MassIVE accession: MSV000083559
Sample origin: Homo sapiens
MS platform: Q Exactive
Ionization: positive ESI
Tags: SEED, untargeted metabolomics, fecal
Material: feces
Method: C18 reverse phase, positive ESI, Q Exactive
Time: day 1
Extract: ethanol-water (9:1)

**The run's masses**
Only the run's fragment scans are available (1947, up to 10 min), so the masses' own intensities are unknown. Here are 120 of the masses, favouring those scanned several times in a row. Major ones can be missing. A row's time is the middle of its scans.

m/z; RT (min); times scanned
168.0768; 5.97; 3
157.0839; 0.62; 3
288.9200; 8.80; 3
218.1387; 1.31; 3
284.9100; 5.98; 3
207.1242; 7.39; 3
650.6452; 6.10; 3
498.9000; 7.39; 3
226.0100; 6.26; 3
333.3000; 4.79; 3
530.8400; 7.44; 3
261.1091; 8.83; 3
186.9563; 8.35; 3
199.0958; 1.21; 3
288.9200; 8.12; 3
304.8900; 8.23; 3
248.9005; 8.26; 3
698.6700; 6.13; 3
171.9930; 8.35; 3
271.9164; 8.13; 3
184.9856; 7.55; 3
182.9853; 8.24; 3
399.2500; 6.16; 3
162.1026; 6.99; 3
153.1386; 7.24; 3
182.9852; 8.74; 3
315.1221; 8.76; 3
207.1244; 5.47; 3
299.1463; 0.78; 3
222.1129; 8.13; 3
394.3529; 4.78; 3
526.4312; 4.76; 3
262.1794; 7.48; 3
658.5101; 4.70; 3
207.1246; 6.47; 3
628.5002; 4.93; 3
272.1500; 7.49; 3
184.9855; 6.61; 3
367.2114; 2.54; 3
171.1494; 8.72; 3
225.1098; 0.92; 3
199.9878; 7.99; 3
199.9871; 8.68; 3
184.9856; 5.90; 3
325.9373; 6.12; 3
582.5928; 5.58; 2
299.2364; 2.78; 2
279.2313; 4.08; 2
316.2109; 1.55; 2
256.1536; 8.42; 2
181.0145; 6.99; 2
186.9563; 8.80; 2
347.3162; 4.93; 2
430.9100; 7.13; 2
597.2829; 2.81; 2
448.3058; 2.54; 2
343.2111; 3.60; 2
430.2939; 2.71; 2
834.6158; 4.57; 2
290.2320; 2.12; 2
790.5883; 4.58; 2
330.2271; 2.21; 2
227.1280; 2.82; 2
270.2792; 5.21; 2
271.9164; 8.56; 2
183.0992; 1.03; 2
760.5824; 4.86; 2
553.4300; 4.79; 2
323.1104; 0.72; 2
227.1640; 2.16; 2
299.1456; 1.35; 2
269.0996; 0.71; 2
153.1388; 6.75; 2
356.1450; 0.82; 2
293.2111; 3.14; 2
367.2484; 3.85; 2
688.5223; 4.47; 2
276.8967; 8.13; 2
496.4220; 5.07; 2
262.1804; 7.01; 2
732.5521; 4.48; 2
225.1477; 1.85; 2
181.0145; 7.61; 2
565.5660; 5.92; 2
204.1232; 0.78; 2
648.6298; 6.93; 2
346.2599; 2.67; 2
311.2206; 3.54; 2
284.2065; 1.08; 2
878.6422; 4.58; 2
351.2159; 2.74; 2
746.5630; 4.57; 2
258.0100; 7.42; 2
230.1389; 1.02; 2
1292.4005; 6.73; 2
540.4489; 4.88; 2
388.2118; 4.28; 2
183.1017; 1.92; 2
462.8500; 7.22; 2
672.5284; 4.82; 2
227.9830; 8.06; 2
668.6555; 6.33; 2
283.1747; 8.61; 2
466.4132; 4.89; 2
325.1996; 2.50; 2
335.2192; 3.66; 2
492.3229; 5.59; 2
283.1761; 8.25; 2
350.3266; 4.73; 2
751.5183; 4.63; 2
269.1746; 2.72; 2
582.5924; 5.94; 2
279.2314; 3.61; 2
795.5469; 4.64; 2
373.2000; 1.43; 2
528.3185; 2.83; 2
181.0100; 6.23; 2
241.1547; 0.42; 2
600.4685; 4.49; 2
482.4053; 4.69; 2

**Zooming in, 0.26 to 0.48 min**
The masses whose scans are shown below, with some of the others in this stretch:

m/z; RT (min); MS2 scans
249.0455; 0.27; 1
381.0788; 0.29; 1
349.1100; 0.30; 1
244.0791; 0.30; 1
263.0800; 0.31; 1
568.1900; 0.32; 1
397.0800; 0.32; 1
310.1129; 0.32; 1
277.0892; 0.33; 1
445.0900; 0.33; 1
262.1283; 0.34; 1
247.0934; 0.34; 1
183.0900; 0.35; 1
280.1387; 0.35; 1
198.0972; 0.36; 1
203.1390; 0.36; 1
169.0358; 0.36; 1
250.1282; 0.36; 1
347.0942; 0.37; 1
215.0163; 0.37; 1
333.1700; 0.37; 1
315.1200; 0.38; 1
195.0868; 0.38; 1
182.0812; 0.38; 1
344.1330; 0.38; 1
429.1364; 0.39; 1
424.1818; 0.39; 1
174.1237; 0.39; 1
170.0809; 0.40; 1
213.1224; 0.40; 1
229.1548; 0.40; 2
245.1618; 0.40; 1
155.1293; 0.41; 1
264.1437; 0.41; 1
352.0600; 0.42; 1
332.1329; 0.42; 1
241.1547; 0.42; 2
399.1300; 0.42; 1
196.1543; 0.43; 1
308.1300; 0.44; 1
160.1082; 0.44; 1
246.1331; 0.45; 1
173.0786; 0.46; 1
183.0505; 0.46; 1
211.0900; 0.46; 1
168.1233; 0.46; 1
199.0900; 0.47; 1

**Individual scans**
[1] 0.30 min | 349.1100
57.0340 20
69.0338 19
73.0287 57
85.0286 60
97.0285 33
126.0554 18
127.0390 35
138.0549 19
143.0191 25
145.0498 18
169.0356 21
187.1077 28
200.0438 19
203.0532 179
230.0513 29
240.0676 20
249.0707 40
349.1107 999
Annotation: Best ion formula, uncertain: C12H22NaO10+. Estimated probability 0.86.
Candidates for C12H22O10 [M+Na]+, with the chance of each:
Neohesperidose, CC1OC(OC2C(O)OC(CO)C(O)C2O)C(O)C(O)C1O (33%)
Robinose, CC1OC(OCC2OC(O)C(O)C(O)C2O)C(O)C(O)C1O (4%)
CC1OC(OC2OC(CO)C(O)C(O)C2O)C(O)C(O)C1O (4%)
something else (59%)
Assigned peaks:
57.0340 C3H5O+
69.0338 C4H5O+
73.0287 C3H5O2+
85.0286 C4H5O2+
97.0285 C5H5O2+
127.0390 C6H7O3+
145.0498 C6H9O4+
203.0532 C6H12NaO6+
349.1107 C12H22NaO10+ (precursor)

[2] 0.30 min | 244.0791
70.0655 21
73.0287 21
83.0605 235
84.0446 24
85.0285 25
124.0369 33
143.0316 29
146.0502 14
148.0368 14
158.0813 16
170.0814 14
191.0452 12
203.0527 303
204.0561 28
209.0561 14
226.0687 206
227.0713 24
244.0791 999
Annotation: Best ion formula, uncertain: C8H15NNaO6+. Estimated probability 0.86.
Assigned peaks:
70.0655 C4H8N+
73.0287 C3H5O2+
84.0446 C4H6NO+
85.0285 C4H5O2+
124.0369 C4H7NNaO2+
143.0316 C4H8NaO4+
158.0813 C7H12NO3+
170.0814 C8H12NO3+
203.0527 C6H12NaO6+
226.0687 C8H13NNaO5+
244.0791 C8H15NNaO6+ (precursor)

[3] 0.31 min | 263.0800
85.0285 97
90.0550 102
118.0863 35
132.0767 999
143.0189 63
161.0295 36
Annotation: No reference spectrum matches. Formula: undetermined. Small ions: 90.0550 C3H8NO2+, 85.0285 C4H5O2+.

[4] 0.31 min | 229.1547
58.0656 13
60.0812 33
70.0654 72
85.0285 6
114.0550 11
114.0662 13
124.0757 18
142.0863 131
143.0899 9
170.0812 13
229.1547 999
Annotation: Likely Tmap, CC(C(=O)N1CCCC1C(=O)[O-])[N+](C)(C)C (C11H21N2O3, [M]+). Estimated probability 0.71.
Candidates for C11H20N2O3 [M]+, with the chance of each:
Tmap, CC(C(=O)N1CCCC1C(=O)[O-])[N+](C)(C)C (71%)
something else (29%)
Assigned peaks:
58.0656 C3H8N+
60.0812 C3H10N+ protonated trimethylamine
70.0654 C4H8N+ pyrrolinium (proline/pyrrolidine immonium)
85.0285 C4H5O2+
114.0550 C5H8NO2+
124.0757 C7H10NO+
142.0863 C7H12NO2+
170.0812 C8H12NO3+
229.1547 C11H21N2O3+ (precursor)

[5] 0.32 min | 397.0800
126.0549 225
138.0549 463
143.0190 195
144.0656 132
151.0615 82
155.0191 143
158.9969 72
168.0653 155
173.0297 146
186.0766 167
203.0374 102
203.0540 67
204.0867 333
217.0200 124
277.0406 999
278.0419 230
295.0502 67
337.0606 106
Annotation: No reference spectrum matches. Formula: undetermined. Small ions: 144.0656 C6H10NO3+.

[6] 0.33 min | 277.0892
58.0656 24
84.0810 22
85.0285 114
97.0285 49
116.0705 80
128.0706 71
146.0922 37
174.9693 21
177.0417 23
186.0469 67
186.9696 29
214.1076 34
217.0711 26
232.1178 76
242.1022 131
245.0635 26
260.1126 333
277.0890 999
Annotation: The ion is C9H18NaO8+. This scan alone may not settle the call.

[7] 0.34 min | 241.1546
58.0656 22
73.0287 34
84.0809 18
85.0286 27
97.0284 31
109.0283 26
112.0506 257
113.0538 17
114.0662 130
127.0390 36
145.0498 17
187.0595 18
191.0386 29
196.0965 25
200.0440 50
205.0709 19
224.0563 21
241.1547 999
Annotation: Best ion formula, uncertain: C12H21N2O3+. This scan alone may not settle the call.

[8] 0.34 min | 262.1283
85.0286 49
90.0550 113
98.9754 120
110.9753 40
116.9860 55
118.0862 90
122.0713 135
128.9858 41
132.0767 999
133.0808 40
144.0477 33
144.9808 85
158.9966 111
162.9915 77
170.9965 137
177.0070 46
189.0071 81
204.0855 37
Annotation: The ion is C11H20NO6+. This scan alone may not settle the call.

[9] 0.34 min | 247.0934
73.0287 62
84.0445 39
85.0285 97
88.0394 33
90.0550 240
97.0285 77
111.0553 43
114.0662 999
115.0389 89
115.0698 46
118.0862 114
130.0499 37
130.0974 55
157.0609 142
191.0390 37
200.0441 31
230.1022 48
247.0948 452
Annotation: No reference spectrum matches. Formula: undetermined. Small ions: 157.0609 C6H9N2O3+, 130.0974 C5H12N3O+, 118.0862 C5H12NO2+, 115.0389 C5H7O3+, 114.0662 C4H8N3O+, 97.0285 C5H5O2+, 90.0550 C3H8NO2+, 85.0285 C4H5O2+, 73.0287 C3H5O2+.

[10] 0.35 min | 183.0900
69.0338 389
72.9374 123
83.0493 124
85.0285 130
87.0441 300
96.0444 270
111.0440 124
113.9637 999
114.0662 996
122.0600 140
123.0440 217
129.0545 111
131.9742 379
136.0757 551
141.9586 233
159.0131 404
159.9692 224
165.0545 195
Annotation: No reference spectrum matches. Formula: undetermined.

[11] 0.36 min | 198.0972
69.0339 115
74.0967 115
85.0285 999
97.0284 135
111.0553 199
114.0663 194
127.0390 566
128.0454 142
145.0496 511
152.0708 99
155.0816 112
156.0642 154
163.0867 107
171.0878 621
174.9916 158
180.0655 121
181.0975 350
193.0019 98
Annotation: Best ion formula, uncertain: C6H16NO6+. Estimated probability 0.86.
Assigned peaks:
69.0339 C4H5O+
74.0967 C4H12N+
85.0285 C4H5O2+
97.0284 C5H5O2+
127.0390 C6H7O3+
145.0496 C6H9O4+

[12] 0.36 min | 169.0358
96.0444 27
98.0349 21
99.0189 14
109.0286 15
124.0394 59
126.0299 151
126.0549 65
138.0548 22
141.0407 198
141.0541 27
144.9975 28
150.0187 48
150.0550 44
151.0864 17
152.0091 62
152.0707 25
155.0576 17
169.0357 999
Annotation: [M+H]+ of C5H4N4O3; best candidate, uncertain: Uric acid, O=c1[nH]c(=O)c2[nH]c(O)nc2[nH]1. Estimated probability 0.51.
Candidates for C5H4N4O3 [M+H]+, with the chance of each:
Uric acid, O=c1[nH]c(=O)c2[nH]c(O)nc2[nH]1 (51%)
2,4-dihydro-1H-pyrazolo[4,3-d]pyrimidine-3,5,7-trione, O=c1[nH]c(=O)c2[nH][nH]c(=O)c2[nH]1 (4%)
something else (45%)
Assigned peaks:
98.0349 C3H4N3O+
99.0189 C3H3N2O2+
126.0299 C4H4N3O2+
141.0407 C4H5N4O2+
169.0357 C5H5N4O3+ (precursor)

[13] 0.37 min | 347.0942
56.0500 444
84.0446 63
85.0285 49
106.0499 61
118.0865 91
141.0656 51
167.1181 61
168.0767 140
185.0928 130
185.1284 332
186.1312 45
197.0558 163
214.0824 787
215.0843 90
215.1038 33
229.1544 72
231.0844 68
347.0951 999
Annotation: Best ion formula, uncertain: C12H20NaO10+. This scan alone may not settle the call.

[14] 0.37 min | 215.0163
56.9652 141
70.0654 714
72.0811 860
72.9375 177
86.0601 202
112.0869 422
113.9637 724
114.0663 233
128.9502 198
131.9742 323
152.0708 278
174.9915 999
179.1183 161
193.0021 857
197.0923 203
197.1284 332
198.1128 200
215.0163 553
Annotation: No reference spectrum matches. Formula: undetermined.

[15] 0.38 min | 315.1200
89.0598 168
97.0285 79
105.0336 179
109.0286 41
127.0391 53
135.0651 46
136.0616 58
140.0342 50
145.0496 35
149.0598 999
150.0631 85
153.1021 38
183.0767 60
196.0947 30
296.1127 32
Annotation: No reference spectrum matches. Formula: undetermined. Small ions: 140.0342 C6H6NO3+, 127.0391 C6H7O3+, 97.0285 C5H5O2+, 89.0598 C4H9O2+. Possible markers: 89.0598 (polyethylene glycol unit).

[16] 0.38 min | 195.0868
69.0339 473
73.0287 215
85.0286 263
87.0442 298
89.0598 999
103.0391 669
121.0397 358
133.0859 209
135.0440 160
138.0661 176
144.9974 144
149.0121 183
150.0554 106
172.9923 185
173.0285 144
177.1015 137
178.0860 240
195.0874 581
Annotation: Best ion formula, uncertain: C7H15O6+. Estimated probability 0.86.
Candidates for C7H14O6 [M+H]+, with the chance of each:
Methyl beta-galactoside, COC1OC(CO)C(O)C(O)C1O (35%)
3,5-bis(hydroxymethyl)-2-methoxyoxolane-3,4-diol, COC1OC(CO)C(O)C1(O)CO (5%)
methyl alpha-fructofuranoside, COC1(CO)OC(CO)C(O)C1O (5%)
something else (55%)
Assigned peaks:
69.0339 C4H5O+
73.0287 C3H5O2+
85.0286 C4H5O2+
87.0442 C4H7O2+
89.0598 C4H9O2+
103.0391 C4H7O3+
133.0859 C6H13O3+
195.0874 C7H15O6+ (precursor)

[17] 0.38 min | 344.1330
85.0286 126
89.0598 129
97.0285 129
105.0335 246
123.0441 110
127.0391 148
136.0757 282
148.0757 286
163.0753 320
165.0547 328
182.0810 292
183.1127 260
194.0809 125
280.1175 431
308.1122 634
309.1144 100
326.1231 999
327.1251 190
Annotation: C15H22NO8+; most likely C15H21NO8 as [M+H]+. No structure assigned. Estimated probability 0.96.
Candidates for C15H21NO8 [M+H]+, with the chance of each:
N-(1-deoxy-fructopyranos-1-yl)-tyrosine betaine, O=C(O)C(Cc1ccc(O)cc1)NCC1(O)OCC(O)C(O)C1O (17%)
N-Fructosyl tyrosine, O=C(O)C(Cc1ccc(O)cc1)NCC1(O)OC(CO)C(O)C1O (9%)
something else (74%)
Assigned peaks:
85.0286 C4H5O2+
89.0598 C4H9O2+
97.0285 C5H5O2+
105.0335 C7H5O+
123.0441 C7H7O2+
127.0391 C6H7O3+
136.0757 C8H10NO+
148.0757 C9H10NO+
163.0753 C10H11O2+
165.0547 C9H9O3+
182.0810 C9H12NO3+
194.0809 C10H12NO3+
280.1175 C14H18NO5+
308.1122 C15H18NO6+
326.1231 C15H20NO7+

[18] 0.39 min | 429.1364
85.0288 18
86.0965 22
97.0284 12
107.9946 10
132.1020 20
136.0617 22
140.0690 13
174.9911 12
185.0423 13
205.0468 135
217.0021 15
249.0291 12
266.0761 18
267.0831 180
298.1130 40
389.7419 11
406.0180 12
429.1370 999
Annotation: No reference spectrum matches. Formula: undetermined. Neutral losses: C6H10O5 to 267.0831. Small ions: 86.0965 C5H12N+, 85.0288 C4H5O2+.

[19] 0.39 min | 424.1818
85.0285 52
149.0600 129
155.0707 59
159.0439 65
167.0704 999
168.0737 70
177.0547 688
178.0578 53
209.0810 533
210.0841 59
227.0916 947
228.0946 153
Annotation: C17H30NO11+; most likely C17H26O11 as [M+NH4]+. No structure assigned. Estimated probability 0.99.
Candidates for C17H26O11 [M+NH4]+, with the chance of each:
COc1cc(C(O)C(O)CO)cc(OC)c1OC1OC(CO)C(O)C(O)C1O (15%)
COc1cc(C(O)C(CO)OC2OC(CO)C(O)C(O)C2O)cc(OC)c1O (13%)
COc1cc(C(OC2OC(CO)C(O)C(O)C2O)C(O)CO)cc(OC)c1O (12%)
COc1cc(C(O)C(O)COC2OC(CO)C(O)C(O)C2O)cc(OC)c1O (3%)
something else (57%)
Assigned peaks:
85.0285 C4H5O2+
149.0600 C9H9O2+
155.0707 C8H11O3+
159.0439 C10H7O2+
167.0704 C9H11O3+
177.0547 C10H9O3+
209.0810 C11H13O4+
227.0916 C11H15O5+

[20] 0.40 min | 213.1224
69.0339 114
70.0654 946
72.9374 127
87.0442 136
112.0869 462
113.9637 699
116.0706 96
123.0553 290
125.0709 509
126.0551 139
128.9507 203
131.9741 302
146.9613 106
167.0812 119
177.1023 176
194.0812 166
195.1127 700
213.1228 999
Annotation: [M+H]+ of C10H16N2O3; a weak lead is Pro-Pro, O=C(O)C1CCCN1C(=O)C1CCCN1 or something close to it. Estimated probability 0.61. Class: Carboxylic acids and derivatives.
Assigned peaks:
69.0339 C4H5O+
70.0654 C4H8N+
87.0442 C4H7O2+
116.0706 C5H10NO2+
123.0553 C6H7N2O+
125.0709 C6H9N2O+
126.0551 C6H8NO2+
167.0812 C8H11N2O2+
177.1023 C10H13N2O+
195.1127 C10H15N2O2+
213.1228 C10H17N2O3+ (precursor)

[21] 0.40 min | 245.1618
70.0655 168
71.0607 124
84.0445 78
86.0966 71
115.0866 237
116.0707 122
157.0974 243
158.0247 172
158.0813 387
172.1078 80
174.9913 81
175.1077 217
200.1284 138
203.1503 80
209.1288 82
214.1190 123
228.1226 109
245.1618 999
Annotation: C10H21N4O3+; most likely C10H20N4O3 as [M+H]+. No structure assigned. Estimated probability 0.91. Class: Carboxylic acids and derivatives.
Candidates for C10H20N4O3 [M+H]+, with the chance of each:
CN=C(NC)NCCCC(NC(C)=O)C(=O)O (in silico) (23%)
something else (77%)
Assigned peaks:
70.0655 C4H8N+
71.0607 C3H7N2+
84.0445 C4H6NO+
86.0966 C5H12N+
115.0866 C5H11N2O+
116.0707 C5H10NO2+
157.0974 C7H13N2O2+
158.0813 C7H12NO3+
172.1078 C7H14N3O2+
175.1077 C7H15N2O3+
203.1503 C8H19N4O2+
214.1190 C9H16N3O3+
245.1618 C10H21N4O3+ (precursor)

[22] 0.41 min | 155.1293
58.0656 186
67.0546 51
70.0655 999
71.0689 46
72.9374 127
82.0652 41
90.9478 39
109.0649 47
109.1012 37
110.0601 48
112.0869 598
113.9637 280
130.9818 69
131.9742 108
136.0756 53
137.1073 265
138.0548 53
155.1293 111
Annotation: C7H15N4+; most likely C7H14N4 as [M+H]+. No structure assigned. This scan alone may not settle the call. Estimated probability 0.76.
Assigned peaks:
58.0656 C3H8N+
67.0546 C5H7+
70.0655 C4H8N+
82.0652 C5H8N+
112.0869 C5H10N3+
155.1293 C7H15N4+ (precursor)

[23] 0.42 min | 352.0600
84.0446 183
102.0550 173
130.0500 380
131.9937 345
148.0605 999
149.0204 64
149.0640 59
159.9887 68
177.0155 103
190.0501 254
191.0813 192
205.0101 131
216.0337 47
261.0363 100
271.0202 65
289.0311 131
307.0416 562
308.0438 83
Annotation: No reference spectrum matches. Formula: undetermined. Small ions: 130.0500 C5H8NO3+, 102.0550 C4H8NO2+, 84.0446 C4H6NO+. Possible markers: 84.0446 (glutamate or glutamine fragment).

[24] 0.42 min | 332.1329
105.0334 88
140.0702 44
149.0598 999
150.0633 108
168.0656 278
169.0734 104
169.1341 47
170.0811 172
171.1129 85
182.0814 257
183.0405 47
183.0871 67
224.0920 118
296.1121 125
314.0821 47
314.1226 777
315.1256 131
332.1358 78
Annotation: Best ion formula, uncertain: C12H23NNaO8+. Another ion of the same compound would help confirm this. Estimated probability 0.50.
Assigned peaks:
105.0334 C7H5O+
140.0702 C7H10NO2+
149.0598 C9H9O2+
168.0656 C8H10NO3+
169.0734 C8H11NO3+•
170.0811 C8H12NO3+
182.0814 C9H12NO3+
224.0920 C11H14NO4+
314.1226 C12H21NNaO7+

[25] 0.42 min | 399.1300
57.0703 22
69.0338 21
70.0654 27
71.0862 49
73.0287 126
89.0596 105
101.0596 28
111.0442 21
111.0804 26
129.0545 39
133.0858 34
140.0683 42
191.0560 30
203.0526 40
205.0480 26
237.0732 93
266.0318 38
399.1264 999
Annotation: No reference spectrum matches. Formula: undetermined. Small ions: 111.0442 C6H7O2+, 89.0596 C4H9O2+, 73.0287 C3H5O2+, 71.0862 C5H11+, 70.0654 C4H8N+, 69.0338 C4H5O+, 57.0703 C4H9+. Possible markers: 89.0596 (polyethylene glycol unit), 70.0654 (proline immonium).

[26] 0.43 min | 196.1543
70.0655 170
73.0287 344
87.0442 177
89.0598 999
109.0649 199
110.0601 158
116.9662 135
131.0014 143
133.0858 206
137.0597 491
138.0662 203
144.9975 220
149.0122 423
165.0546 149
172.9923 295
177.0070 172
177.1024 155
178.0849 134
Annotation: [M+NH4]+ of C8H18O4; best candidate, uncertain: 2-[2-(2-Ethoxyethoxy)ethoxy]ethanol, CCOCCOCCOCCO.

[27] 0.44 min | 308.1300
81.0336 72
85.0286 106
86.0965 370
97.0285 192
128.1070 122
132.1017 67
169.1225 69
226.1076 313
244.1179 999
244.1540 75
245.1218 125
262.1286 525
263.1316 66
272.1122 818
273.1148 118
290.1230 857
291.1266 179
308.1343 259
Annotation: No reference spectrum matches. Formula: undetermined. Small ions: 169.1225 C10H17O2+, 97.0285 C5H5O2+, 86.0965 C5H12N+, 85.0286 C4H5O2+, 81.0336 C5H5O+. Possible markers: 86.0965 (leucine or isoleucine immonium).

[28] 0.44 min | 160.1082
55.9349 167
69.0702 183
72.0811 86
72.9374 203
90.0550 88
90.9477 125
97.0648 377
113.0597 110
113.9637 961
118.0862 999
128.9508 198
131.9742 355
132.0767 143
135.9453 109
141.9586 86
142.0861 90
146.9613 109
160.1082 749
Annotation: C6H14N3O2+; most likely C6H13N3O2 as [M+H]+. No structure assigned.

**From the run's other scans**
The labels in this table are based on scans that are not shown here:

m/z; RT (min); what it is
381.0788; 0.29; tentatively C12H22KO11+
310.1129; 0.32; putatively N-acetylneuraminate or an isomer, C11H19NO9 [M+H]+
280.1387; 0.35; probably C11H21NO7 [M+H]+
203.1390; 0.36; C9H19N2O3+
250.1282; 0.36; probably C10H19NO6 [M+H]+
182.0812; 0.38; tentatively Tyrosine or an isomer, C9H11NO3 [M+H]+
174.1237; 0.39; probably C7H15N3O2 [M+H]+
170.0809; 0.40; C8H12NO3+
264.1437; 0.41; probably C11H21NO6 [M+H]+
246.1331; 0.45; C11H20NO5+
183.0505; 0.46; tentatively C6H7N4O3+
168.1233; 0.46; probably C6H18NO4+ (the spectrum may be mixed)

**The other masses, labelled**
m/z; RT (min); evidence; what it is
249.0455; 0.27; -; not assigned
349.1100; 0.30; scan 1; tentatively C12H22NaO10+
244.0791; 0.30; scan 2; tentatively C8H15NNaO6+
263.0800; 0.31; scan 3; not assigned
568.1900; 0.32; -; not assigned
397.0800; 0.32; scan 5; not assigned
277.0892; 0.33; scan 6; probably C9H18NaO8+
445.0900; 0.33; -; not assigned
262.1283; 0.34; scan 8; probably C11H20NO6+
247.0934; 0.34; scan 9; not assigned
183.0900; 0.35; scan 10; not assigned
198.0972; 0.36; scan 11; tentatively C6H16NO6+
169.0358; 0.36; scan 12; tentatively Uric acid, C5H4N4O3 [M+H]+
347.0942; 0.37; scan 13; tentatively C12H20NaO10+
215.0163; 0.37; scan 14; not assigned
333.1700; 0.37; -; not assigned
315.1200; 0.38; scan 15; not assigned
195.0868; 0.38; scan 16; tentatively C7H15O6+
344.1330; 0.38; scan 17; probably C15H21NO8 [M+H]+
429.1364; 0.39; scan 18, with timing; probably [M+Na]+ of the molecule that gives 424.1818 (C17H26O11)
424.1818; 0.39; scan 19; probably C17H26O11 [M+NH4]+
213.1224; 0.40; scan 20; tentatively Pro-Pro or an isomer, C10H16N2O3 [M+H]+
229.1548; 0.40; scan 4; likely Tmap, C11H21N2O3 [M]+
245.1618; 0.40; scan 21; probably C10H20N4O3 [M+H]+
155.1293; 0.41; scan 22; probably C7H14N4 [M+H]+
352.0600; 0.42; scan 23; not assigned
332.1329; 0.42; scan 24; tentatively C12H23NNaO8+
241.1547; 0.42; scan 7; tentatively C12H21N2O3+
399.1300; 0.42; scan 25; not assigned
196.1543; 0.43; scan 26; tentatively 2-[2-(2-Ethoxyethoxy)ethoxy]ethanol, C8H18O4 [M+NH4]+, usually a lab contaminant
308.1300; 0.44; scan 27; not assigned
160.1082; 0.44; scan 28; probably C6H13N3O2 [M+H]+
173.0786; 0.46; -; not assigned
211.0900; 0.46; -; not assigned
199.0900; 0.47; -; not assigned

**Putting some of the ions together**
- At 0.39 min, 2 masses probably come from one molecule, C17H26O11: 424.1818 [M+NH4]+ and 429.1364 [M+Na]+.